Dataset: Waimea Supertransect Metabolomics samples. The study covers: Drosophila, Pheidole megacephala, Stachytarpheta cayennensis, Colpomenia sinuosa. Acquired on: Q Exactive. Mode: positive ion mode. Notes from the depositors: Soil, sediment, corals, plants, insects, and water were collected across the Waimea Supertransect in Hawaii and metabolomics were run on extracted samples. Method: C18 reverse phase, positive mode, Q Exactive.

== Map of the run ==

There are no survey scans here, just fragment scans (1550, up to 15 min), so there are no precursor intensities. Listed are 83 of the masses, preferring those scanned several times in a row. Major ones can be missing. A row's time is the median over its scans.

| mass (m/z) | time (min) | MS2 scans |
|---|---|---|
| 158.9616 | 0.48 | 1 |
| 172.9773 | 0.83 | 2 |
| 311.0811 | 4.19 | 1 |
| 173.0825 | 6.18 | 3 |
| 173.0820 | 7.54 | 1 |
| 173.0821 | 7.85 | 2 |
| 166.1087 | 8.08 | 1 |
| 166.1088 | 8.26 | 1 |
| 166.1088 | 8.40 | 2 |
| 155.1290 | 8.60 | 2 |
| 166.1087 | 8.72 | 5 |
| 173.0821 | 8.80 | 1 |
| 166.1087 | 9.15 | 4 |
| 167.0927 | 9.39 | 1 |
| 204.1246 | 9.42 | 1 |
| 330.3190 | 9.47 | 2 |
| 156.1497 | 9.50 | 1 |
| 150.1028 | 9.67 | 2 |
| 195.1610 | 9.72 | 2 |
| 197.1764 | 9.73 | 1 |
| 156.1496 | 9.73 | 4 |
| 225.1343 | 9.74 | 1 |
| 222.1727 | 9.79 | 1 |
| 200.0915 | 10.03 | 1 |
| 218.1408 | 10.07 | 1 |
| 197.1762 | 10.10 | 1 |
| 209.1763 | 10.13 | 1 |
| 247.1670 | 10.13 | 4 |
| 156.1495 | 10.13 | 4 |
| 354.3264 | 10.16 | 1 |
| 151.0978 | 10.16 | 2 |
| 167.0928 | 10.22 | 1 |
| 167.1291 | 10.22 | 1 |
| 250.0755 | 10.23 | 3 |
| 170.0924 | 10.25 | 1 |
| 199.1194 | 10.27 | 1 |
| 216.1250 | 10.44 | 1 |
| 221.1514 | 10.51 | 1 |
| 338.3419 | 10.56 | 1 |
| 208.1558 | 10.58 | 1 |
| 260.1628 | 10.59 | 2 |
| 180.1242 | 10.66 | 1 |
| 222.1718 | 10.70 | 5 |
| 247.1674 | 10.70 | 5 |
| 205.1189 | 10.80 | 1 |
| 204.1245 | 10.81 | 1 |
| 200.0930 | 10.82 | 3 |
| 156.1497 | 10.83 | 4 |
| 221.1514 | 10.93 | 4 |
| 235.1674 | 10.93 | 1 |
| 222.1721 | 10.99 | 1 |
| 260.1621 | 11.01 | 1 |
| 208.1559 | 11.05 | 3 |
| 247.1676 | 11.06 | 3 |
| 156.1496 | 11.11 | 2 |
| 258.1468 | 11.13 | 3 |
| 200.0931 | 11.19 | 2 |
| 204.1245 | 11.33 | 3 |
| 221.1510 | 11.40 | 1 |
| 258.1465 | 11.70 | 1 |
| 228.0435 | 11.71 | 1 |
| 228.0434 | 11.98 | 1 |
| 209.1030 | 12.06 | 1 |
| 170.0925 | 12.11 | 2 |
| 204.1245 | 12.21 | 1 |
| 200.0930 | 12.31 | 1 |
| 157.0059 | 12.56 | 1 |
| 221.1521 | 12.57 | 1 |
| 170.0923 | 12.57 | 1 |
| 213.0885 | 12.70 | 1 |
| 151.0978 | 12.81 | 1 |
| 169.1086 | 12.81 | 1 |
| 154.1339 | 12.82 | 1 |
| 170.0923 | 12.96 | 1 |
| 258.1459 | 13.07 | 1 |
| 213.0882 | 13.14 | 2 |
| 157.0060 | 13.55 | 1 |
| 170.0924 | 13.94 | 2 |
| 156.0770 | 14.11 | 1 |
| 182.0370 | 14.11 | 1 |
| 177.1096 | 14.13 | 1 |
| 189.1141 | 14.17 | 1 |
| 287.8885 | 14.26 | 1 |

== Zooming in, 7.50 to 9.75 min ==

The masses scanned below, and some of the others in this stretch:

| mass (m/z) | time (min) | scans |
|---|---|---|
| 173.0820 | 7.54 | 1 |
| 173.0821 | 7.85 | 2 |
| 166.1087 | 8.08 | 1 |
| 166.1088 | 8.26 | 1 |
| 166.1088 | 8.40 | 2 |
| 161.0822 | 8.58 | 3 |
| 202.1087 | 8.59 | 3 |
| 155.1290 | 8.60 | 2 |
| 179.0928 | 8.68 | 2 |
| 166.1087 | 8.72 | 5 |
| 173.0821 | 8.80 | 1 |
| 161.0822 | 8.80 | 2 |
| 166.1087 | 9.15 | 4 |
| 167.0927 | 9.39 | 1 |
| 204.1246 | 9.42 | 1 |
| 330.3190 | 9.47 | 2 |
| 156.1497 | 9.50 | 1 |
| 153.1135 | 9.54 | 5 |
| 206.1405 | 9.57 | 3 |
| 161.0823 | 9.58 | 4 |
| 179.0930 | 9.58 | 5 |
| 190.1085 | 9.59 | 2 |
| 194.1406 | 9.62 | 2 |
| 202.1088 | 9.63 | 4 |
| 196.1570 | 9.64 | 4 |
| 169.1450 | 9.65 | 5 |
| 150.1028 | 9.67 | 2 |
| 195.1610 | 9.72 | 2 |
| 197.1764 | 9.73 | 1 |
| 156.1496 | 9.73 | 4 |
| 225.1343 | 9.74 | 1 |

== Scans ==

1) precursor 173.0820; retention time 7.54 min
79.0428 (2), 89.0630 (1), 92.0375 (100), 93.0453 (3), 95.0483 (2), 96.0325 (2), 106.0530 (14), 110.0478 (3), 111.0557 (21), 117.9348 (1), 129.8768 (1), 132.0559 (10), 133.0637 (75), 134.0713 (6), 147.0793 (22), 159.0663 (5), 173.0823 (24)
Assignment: Formula only (level 4): C9H8N4, [M+H]+.
Peak assignments:
  92.0375: C5H4N2+•
  106.0530: C6H6N2+•
  132.0559: C7H6N3+ loss of C2H3N
  133.0637: C7H7N3+•
  147.0793: C8H9N3+•
  159.0663: C8H7N4+ loss of CH2
  173.0823: C9H9N4+ precursor

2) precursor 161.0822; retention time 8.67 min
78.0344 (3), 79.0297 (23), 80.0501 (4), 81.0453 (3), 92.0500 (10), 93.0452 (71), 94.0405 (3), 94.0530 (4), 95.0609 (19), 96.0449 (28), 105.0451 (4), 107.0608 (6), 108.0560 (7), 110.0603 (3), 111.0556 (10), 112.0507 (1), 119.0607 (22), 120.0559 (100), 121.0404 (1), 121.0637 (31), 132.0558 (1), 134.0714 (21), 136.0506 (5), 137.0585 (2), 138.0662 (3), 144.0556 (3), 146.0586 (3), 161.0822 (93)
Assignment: The ion is C8H9N4+.
Peak assignments:
  79.0297: C4H3N2+ loss of C4H6N2
  80.0501: C5H6N+ loss of C3H3N3
  92.0500: C6H6N+ loss of C2H3N3
  93.0452: C5H5N2+ loss of C3H4N2
  95.0609: C5H7N2+ loss of C3H2N2
  107.0608: C6H7N2+ loss of C2H2N2
  108.0560: C5H6N3+ loss of C3H3N
  119.0607: C7H7N2+ loss of CH2N2
  121.0637: C6H7N3+•
  161.0822: C8H9N4+ precursor

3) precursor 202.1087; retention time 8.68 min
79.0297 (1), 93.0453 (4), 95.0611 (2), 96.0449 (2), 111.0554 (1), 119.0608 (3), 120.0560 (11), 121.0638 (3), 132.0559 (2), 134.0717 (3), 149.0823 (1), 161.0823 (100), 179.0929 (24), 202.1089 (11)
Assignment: The ion is C10H12N5+.
Peak assignments:
  93.0453: C5H5N2+ loss of C5H7N3
  161.0823: C8H9N4+ loss of C2H3N
  202.1089: C10H12N5+ precursor

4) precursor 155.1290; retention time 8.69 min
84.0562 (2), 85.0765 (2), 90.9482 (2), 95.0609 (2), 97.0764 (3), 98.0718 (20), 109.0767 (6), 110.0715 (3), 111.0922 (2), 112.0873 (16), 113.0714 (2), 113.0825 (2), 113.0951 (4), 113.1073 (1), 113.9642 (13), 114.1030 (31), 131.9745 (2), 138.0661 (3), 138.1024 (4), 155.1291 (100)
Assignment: Tentative composition C7H15N4+.
Peak assignments:
  84.0562: C3H6N3+ loss of C4H9N
  85.0765: C4H9N2+ loss of C3H6N2
  95.0609: C5H7N2+ loss of C2H8N2
  97.0764: C5H9N2+ loss of C2H6N2
  98.0718: C4H8N3+ loss of C3H7N
  109.0767: C6H9N2+ loss of CH6N2
  110.0715: C5H8N3+ loss of C2H7N
  111.0922: C6H11N2+ loss of CH4N2
  112.0873: C5H10N3+ loss of C2H5N
  113.0825: C4H9N4+ loss of C3H6
  114.1030: C5H12N3+ loss of C2H3N
  138.1024: C7H12N3+ loss of NH3
  155.1291: C7H15N4+ precursor

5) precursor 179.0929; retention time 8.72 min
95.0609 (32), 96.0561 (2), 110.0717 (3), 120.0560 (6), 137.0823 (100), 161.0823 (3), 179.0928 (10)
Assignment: The ion is C8H11N4O+.
Peak assignments:
  95.0609: C5H7N2+ loss of C3H4N2O
  137.0823: C6H9N4+ loss of C2H2O
  179.0928: C8H11N4O+ precursor

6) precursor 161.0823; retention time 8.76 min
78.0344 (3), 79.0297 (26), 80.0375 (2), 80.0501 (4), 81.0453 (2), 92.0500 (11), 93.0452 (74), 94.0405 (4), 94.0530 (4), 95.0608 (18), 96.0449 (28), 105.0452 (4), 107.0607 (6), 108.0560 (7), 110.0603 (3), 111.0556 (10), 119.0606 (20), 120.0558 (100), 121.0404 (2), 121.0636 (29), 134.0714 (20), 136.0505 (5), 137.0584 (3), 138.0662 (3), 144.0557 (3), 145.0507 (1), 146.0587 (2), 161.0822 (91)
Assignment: The ion is C8H9N4+.
Peak assignments:
  79.0297: C4H3N2+ loss of C4H6N2
  92.0500: C6H6N+ loss of C2H3N3
  93.0452: C5H5N2+ loss of C3H4N2
  95.0608: C5H7N2+ loss of C3H2N2
  107.0607: C6H7N2+ loss of C2H2N2
  108.0560: C5H6N3+ loss of C3H3N
  119.0606: C7H7N2+ loss of CH2N2
  121.0636: C6H7N3+•
  161.0822: C8H9N4+ precursor

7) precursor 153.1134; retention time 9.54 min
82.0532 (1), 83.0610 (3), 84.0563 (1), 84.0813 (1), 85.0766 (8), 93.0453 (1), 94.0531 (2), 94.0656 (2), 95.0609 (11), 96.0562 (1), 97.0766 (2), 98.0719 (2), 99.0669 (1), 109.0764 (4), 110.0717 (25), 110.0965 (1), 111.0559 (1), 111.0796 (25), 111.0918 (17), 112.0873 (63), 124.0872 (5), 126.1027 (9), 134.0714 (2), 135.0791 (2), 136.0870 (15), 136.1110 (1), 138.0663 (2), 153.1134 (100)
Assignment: The ion is C7H13N4+.
Peak assignments:
  83.0610: C4H7N2+ loss of C3H6N2
  85.0766: C4H9N2+ loss of C3H4N2
  95.0609: C5H7N2+ loss of C2H6N2
  109.0764: C6H9N2+ loss of CH4N2
  110.0717: C5H8N3+ loss of C2H5N
  111.0918: C6H11N2+ loss of CH2N2
  112.0873: C5H10N3+ loss of C2H3N
  126.1027: C6H12N3+ loss of HCN
  153.1134: C7H13N4+ precursor

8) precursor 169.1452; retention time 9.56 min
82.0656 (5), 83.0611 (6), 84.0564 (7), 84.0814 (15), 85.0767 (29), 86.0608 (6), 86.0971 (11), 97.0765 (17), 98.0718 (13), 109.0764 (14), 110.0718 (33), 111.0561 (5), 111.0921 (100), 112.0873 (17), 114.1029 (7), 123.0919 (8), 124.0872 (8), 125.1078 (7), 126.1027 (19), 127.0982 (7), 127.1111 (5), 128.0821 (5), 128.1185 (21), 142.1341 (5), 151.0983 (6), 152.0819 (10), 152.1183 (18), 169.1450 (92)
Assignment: The ion is C8H17N4+.
Peak assignments:
  82.0656: C5H8N+ loss of C3H9N3
  83.0611: C4H7N2+ loss of C4H10N2
  84.0564: C3H6N3+ loss of C5H11N
  84.0814: C5H10N+ loss of C3H7N3
  85.0767: C4H9N2+ loss of C4H8N2
  86.0971: C5H12N+ loss of C3H5N3
  97.0765: C5H9N2+ loss of C3H8N2
  98.0718: C4H8N3+ loss of C4H9N
  109.0764: C6H9N2+ loss of C2H8N2
  110.0718: C5H8N3+ loss of C3H9N
  111.0921: C6H11N2+ loss of C2H6N2
  112.0873: C5H10N3+ loss of C3H7N
  114.1029: C5H12N3+ loss of C3H5N
  123.0919: C7H11N2+ loss of CH6N2
  125.1078: C7H13N2+ loss of CH4N2
  126.1027: C6H12N3+ loss of C2H5N
  127.0982: C5H11N4+ loss of C3H6
  128.1185: C6H14N3+ loss of C2H3N
  142.1341: C7H16N3+ loss of HCN
  152.1183: C8H14N3+ loss of NH3
  169.1450: C8H17N4+ precursor

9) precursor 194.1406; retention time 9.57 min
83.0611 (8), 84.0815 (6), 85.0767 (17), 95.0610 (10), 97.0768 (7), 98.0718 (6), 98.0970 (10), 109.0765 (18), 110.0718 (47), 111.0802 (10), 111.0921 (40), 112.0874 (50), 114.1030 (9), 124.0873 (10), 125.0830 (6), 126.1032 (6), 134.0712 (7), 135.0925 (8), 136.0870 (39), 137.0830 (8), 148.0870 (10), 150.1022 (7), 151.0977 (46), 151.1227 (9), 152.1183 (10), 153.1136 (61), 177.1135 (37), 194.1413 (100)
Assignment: The ion is C9H16N5+.
Peak assignments:
  83.0611: C4H7N2+ loss of C5H9N3
  84.0815: C5H10N+ loss of C4H6N4
  85.0767: C4H9N2+ loss of C5H7N3
  95.0610: C5H7N2+ loss of C4H9N3
  97.0768: C5H9N2+ loss of C4H7N3
  98.0718: C4H8N3+ loss of C5H8N2
  98.0970: C6H12N+ loss of C3H4N4
  109.0765: C6H9N2+ loss of C3H7N3
  110.0718: C5H8N3+ loss of C4H8N2
  111.0921: C6H11N2+ loss of C3H5N3
  112.0874: C5H10N3+ loss of C4H6N2
  114.1030: C5H12N3+ loss of C4H4N2
  125.0830: C5H9N4+ loss of C4H7N
  126.1032: C6H12N3+ loss of C3H4N2
  135.0925: C8H11N2+ loss of CH5N3
  137.0830: C6H9N4+ loss of C3H7N
  148.0870: C8H10N3+ loss of CH6N2
  150.1022: C8H12N3+ loss of CH4N2
  151.0977: C7H11N4+ loss of C2H5N
  152.1183: C8H14N3+ loss of CH2N2
  153.1136: C7H13N4+ loss of C2H3N
  194.1413: C9H16N5+ precursor

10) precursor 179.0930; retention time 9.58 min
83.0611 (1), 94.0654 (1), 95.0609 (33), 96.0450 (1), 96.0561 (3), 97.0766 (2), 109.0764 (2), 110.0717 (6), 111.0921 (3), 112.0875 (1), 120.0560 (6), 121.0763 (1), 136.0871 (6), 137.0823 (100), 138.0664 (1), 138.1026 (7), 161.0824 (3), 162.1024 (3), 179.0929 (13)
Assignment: The ion is C8H11N4O+.
Peak assignments:
  95.0609: C5H7N2+ loss of C3H4N2O
  110.0717: C5H8N3+ loss of C3H3NO
  137.0823: C6H9N4+ loss of C2H2O
  179.0929: C8H11N4O+ precursor

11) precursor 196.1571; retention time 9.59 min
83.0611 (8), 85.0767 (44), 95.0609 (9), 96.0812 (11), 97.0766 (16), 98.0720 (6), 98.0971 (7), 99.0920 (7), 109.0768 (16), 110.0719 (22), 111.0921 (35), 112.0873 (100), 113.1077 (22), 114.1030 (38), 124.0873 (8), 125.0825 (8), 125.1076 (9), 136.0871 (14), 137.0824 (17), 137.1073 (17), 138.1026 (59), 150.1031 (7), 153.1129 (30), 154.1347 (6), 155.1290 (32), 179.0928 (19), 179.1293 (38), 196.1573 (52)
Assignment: The ion is C9H18N5+.
Peak assignments:
  83.0611: C4H7N2+ loss of C5H11N3
  85.0767: C4H9N2+ loss of C5H9N3
  95.0609: C5H7N2+ loss of C4H11N3
  96.0812: C6H10N+ loss of C3H8N4
  97.0766: C5H9N2+ loss of C4H9N3
  98.0720: C4H8N3+ loss of C5H10N2
  98.0971: C6H12N+ loss of C3H6N4
  99.0920: C5H11N2+ loss of C4H7N3
  109.0768: C6H9N2+ loss of C3H9N3
  110.0719: C5H8N3+ loss of C4H10N2
  111.0921: C6H11N2+ loss of C3H7N3
  112.0873: C5H10N3+ loss of C4H8N2
  113.1077: C6H13N2+ loss of C3H5N3
  114.1030: C5H12N3+ loss of C4H6N2
  125.0825: C5H9N4+ loss of C4H9N
  125.1076: C7H13N2+ loss of C2H5N3
  137.0824: C6H9N4+ loss of C3H9N
  137.1073: C8H13N2+ loss of CH5N3
  138.1026: C7H12N3+ loss of C2H6N2
  150.1031: C8H12N3+ loss of CH6N2
  154.1347: C8H16N3+ loss of CH2N2
  155.1290: C7H15N4+ loss of C2H3N
  179.1293: C9H15N4+ loss of NH3
  196.1573: C9H18N5+ precursor

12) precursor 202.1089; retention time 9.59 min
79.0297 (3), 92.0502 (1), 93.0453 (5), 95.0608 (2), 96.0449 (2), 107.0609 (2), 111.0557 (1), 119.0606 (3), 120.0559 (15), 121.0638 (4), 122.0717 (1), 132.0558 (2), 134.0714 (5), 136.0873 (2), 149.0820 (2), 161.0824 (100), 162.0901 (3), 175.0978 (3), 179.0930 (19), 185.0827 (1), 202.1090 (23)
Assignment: The ion is C10H12N5+.
Peak assignments:
  93.0453: C5H5N2+ loss of C5H7N3
  161.0824: C8H9N4+ loss of C2H3N
  202.1090: C10H12N5+ precursor

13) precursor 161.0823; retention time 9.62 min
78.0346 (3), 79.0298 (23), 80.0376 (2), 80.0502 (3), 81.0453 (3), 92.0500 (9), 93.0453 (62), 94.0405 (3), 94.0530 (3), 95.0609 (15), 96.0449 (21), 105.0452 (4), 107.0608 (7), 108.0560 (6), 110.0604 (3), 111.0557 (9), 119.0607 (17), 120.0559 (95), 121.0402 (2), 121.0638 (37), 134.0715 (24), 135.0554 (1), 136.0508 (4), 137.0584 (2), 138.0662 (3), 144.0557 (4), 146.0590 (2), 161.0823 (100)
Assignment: The ion is C8H9N4+.
Peak assignments:
  79.0298: C4H3N2+ loss of C4H6N2
  92.0500: C6H6N+ loss of C2H3N3
  93.0453: C5H5N2+ loss of C3H4N2
  95.0609: C5H7N2+ loss of C3H2N2
  107.0608: C6H7N2+ loss of C2H2N2
  108.0560: C5H6N3+ loss of C3H3N
  119.0607: C7H7N2+ loss of CH2N2
  121.0638: C6H7N3+•
  144.0557: C8H6N3+ loss of NH3
  161.0823: C8H9N4+ precursor

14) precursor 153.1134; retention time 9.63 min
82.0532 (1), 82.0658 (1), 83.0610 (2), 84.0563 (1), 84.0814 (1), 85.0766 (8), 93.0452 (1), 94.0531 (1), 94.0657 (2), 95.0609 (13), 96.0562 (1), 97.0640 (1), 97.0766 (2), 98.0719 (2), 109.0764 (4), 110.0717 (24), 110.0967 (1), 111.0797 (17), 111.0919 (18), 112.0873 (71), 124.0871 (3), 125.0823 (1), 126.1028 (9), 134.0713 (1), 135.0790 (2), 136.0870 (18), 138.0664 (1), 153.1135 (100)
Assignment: The ion is C7H13N4+.
Peak assignments:
  85.0766: C4H9N2+ loss of C3H4N2
  95.0609: C5H7N2+ loss of C2H6N2
  109.0764: C6H9N2+ loss of CH4N2
  110.0717: C5H8N3+ loss of C2H5N
  111.0919: C6H11N2+ loss of CH2N2
  112.0873: C5H10N3+ loss of C2H3N
  126.1028: C6H12N3+ loss of HCN
  153.1135: C7H13N4+ precursor

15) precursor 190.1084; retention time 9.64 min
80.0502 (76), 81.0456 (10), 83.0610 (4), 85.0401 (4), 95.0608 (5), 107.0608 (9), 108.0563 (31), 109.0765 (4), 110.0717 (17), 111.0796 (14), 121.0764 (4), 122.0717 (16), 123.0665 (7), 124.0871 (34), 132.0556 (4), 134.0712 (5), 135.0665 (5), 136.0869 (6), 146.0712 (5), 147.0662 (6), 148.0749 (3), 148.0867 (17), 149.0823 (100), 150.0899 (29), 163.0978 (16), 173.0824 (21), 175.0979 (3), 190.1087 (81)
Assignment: The ion is C9H12N5+.
Peak assignments:
  80.0502: C5H6N+ loss of C4H6N4
  81.0456: C4H5N2+ loss of C5H7N3
  95.0608: C5H7N2+ loss of C4H5N3
  107.0608: C6H7N2+ loss of C3H5N3
  108.0563: C5H6N3+ loss of C4H6N2
  110.0717: C5H8N3+ loss of C4H4N2
  121.0764: C7H9N2+ loss of C2H3N3
  123.0665: C5H7N4+ loss of C4H5N
  132.0556: C7H6N3+ loss of C2H6N2
  135.0665: C6H7N4+ loss of C3H5N
  146.0712: C8H8N3+ loss of CH4N2
  147.0662: C7H7N4+ loss of C2H5N
  148.0867: C8H10N3+ loss of CH2N2
  149.0823: C7H9N4+ loss of C2H3N
  150.0899: C7H10N4+•
  163.0978: C8H11N4+ loss of HCN
  173.0824: C9H9N4+ loss of NH3
  190.1087: C9H12N5+ precursor

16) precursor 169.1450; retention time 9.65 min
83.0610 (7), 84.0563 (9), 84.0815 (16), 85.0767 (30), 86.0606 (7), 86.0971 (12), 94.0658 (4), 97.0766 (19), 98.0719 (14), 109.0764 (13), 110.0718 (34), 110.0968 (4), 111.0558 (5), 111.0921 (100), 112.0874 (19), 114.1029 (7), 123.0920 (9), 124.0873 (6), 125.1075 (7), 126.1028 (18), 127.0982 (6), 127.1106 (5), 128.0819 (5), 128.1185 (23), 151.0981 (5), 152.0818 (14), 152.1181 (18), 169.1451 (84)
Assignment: The ion is C8H17N4+.
Peak assignments:
  83.0610: C4H7N2+ loss of C4H10N2
  84.0563: C3H6N3+ loss of C5H11N
  84.0815: C5H10N+ loss of C3H7N3
  85.0767: C4H9N2+ loss of C4H8N2
  86.0971: C5H12N+ loss of C3H5N3
  94.0658: C6H8N+ loss of C2H9N3
  97.0766: C5H9N2+ loss of C3H8N2
  98.0719: C4H8N3+ loss of C4H9N
  109.0764: C6H9N2+ loss of C2H8N2
  110.0718: C5H8N3+ loss of C3H9N
  110.0968: C7H12N+ loss of CH5N3
  111.0921: C6H11N2+ loss of C2H6N2
  112.0874: C5H10N3+ loss of C3H7N
  114.1029: C5H12N3+ loss of C3H5N
  123.0920: C7H11N2+ loss of CH6N2
  125.1075: C7H13N2+ loss of CH4N2
  126.1028: C6H12N3+ loss of C2H5N
  127.0982: C5H11N4+ loss of C3H6
  128.1185: C6H14N3+ loss of C2H3N
  152.1181: C8H14N3+ loss of NH3
  169.1451: C8H17N4+ precursor

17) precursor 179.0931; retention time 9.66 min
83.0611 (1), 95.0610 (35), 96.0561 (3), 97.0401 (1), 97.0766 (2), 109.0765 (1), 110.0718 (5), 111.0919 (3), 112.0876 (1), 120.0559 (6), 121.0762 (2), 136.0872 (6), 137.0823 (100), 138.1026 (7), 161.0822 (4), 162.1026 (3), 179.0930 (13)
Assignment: The ion is C8H11N4O+.
Peak assignments:
  95.0610: C5H7N2+ loss of C3H4N2O
  110.0718: C5H8N3+ loss of C3H3NO
  137.0823: C6H9N4+ loss of C2H2O
  179.0930: C8H11N4O+ precursor

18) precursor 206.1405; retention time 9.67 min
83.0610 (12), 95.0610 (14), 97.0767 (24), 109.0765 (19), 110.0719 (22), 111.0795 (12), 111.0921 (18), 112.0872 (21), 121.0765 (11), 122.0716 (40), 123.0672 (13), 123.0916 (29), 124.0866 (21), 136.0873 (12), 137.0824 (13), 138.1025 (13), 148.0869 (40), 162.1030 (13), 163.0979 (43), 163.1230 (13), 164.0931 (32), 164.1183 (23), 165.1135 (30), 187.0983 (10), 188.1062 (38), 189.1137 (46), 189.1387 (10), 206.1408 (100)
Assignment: Tentative composition C10H16N5+.
Peak assignments:
  83.0610: C4H7N2+ loss of C6H9N3
  95.0610: C5H7N2+ loss of C5H9N3
  97.0767: C5H9N2+ loss of C5H7N3
  109.0765: C6H9N2+ loss of C4H7N3
  110.0719: C5H8N3+ loss of C5H8N2
  111.0921: C6H11N2+ loss of C4H5N3
  112.0872: C5H10N3+ loss of C5H6N2
  121.0765: C7H9N2+ loss of C3H7N3
  123.0672: C5H7N4+ loss of C5H9N
  123.0916: C7H11N2+ loss of C3H5N3
  137.0824: C6H9N4+ loss of C4H7N
  138.1025: C7H12N3+ loss of C3H4N2
  148.0869: C8H10N3+ loss of C2H6N2
  162.1030: C9H12N3+ loss of CH4N2
  163.0979: C8H11N4+ loss of C2H5N
  164.0931: C7H10N5+ loss of C3H6
  164.1183: C9H14N3+ loss of CH2N2
  165.1135: C8H13N4+ loss of C2H3N
  188.1062: C10H12N4+•
  189.1137: C10H13N4+ loss of NH3
  206.1408: C10H16N5+ precursor

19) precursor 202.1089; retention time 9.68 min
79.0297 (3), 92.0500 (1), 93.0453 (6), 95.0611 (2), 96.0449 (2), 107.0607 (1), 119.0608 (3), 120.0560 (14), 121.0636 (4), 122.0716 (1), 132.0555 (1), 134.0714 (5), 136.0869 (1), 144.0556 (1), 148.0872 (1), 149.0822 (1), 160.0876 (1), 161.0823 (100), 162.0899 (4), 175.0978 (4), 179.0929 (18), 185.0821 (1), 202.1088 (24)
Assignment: The ion is C10H12N5+.
Peak assignments:
  93.0453: C5H5N2+ loss of C5H7N3
  161.0823: C8H9N4+ loss of C2H3N
  202.1088: C10H12N5+ precursor

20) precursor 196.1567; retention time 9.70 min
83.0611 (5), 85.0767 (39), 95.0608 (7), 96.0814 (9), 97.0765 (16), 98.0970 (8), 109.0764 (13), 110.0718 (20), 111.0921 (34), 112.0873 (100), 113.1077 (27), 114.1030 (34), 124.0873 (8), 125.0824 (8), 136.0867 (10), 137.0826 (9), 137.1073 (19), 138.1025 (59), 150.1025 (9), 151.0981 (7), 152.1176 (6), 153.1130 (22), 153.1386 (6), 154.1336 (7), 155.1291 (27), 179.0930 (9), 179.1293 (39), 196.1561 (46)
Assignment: The ion is C9H18N5+.
Peak assignments:
  83.0611: C4H7N2+ loss of C5H11N3
  85.0767: C4H9N2+ loss of C5H9N3
  95.0608: C5H7N2+ loss of C4H11N3
  96.0814: C6H10N+ loss of C3H8N4
  97.0765: C5H9N2+ loss of C4H9N3
  98.0970: C6H12N+ loss of C3H6N4
  109.0764: C6H9N2+ loss of C3H9N3
  110.0718: C5H8N3+ loss of C4H10N2
  111.0921: C6H11N2+ loss of C3H7N3
  112.0873: C5H10N3+ loss of C4H8N2
  113.1077: C6H13N2+ loss of C3H5N3
  114.1030: C5H12N3+ loss of C4H6N2
  125.0824: C5H9N4+ loss of C4H9N
  137.0826: C6H9N4+ loss of C3H9N
  137.1073: C8H13N2+ loss of CH5N3
  138.1025: C7H12N3+ loss of C2H6N2
  150.1025: C8H12N3+ loss of CH6N2
  151.0981: C7H11N4+ loss of C2H7N
  153.1130: C7H13N4+ loss of C2H5N
  154.1336: C8H16N3+ loss of CH2N2
  155.1291: C7H15N4+ loss of C2H3N
  179.1293: C9H15N4+ loss of NH3
  196.1561: C9H18N5+ precursor

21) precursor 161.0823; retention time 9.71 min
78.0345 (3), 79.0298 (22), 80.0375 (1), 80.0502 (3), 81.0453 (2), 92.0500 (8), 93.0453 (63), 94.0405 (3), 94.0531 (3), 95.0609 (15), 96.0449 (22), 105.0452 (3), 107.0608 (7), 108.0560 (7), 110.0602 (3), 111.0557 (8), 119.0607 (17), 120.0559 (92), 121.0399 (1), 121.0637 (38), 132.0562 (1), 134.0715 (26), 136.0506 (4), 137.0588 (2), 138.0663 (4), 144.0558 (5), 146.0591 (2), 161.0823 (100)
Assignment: The ion is C8H9N4+.
Peak assignments:
  79.0298: C4H3N2+ loss of C4H6N2
  92.0500: C6H6N+ loss of C2H3N3
  93.0453: C5H5N2+ loss of C3H4N2
  95.0609: C5H7N2+ loss of C3H2N2
  107.0608: C6H7N2+ loss of C2H2N2
  108.0560: C5H6N3+ loss of C3H3N
  119.0607: C7H7N2+ loss of CH2N2
  121.0637: C6H7N3+•
  144.0558: C8H6N3+ loss of NH3
  161.0823: C8H9N4+ precursor

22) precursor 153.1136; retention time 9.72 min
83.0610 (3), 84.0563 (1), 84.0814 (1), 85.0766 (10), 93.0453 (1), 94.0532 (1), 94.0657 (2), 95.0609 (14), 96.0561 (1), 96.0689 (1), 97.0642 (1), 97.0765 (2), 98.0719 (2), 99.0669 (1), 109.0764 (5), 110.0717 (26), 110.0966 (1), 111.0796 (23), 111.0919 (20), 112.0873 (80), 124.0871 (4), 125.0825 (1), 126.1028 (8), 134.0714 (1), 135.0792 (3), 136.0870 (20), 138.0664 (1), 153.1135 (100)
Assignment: The ion is C7H13N4+.
Peak assignments:
  85.0766: C4H9N2+ loss of C3H4N2
  95.0609: C5H7N2+ loss of C2H6N2
  109.0764: C6H9N2+ loss of CH4N2
  110.0717: C5H8N3+ loss of C2H5N
  111.0919: C6H11N2+ loss of CH2N2
  112.0873: C5H10N3+ loss of C2H3N
  126.1028: C6H12N3+ loss of HCN
  153.1135: C7H13N4+ precursor

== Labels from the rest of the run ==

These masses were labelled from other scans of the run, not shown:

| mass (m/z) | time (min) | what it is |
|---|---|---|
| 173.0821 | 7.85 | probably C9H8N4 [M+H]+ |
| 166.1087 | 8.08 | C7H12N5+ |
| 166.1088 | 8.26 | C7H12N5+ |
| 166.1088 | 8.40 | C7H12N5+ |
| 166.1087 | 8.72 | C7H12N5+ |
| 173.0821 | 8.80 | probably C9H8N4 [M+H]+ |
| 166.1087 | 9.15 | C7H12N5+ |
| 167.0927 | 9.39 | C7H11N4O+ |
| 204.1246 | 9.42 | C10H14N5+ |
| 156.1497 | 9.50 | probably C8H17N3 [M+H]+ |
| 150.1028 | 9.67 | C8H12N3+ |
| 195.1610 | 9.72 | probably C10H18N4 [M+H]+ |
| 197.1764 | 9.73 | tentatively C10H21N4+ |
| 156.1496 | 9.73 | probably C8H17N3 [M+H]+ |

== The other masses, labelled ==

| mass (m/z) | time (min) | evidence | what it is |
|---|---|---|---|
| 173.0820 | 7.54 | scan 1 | probably C9H8N4 [M+H]+ |
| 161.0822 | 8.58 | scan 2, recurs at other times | C8H9N4+ (perhaps background, or a peak's tail) |
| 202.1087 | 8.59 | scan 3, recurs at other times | C10H12N5+ (perhaps background, or a peak's tail) |
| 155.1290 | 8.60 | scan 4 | tentatively C7H15N4+ |
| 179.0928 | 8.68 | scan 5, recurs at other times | C8H11N4O+ (perhaps background, or a peak's tail) |
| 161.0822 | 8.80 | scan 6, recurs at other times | C8H9N4+ (perhaps background, or a peak's tail) |
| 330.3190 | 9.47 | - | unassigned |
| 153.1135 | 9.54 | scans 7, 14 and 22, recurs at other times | C7H13N4+ (perhaps background, or a peak's tail) |
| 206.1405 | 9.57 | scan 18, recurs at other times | tentatively C10H16N5+ (perhaps background, or a peak's tail) |
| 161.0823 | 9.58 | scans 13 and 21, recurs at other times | C8H9N4+ (perhaps background, or a peak's tail) |
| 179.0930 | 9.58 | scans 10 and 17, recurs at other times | C8H11N4O+ (perhaps background, or a peak's tail) |
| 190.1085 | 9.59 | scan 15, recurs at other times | C9H12N5+ (perhaps background, or a peak's tail) |
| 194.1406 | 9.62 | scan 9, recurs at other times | C9H16N5+ (perhaps background, or a peak's tail) |
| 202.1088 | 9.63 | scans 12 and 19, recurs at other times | C10H12N5+ (perhaps background, or a peak's tail) |
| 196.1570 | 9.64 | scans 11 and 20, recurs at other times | C9H18N5+ (perhaps background, or a peak's tail) |
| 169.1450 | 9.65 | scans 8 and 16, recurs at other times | C8H17N4+ (perhaps background, or a peak's tail) |
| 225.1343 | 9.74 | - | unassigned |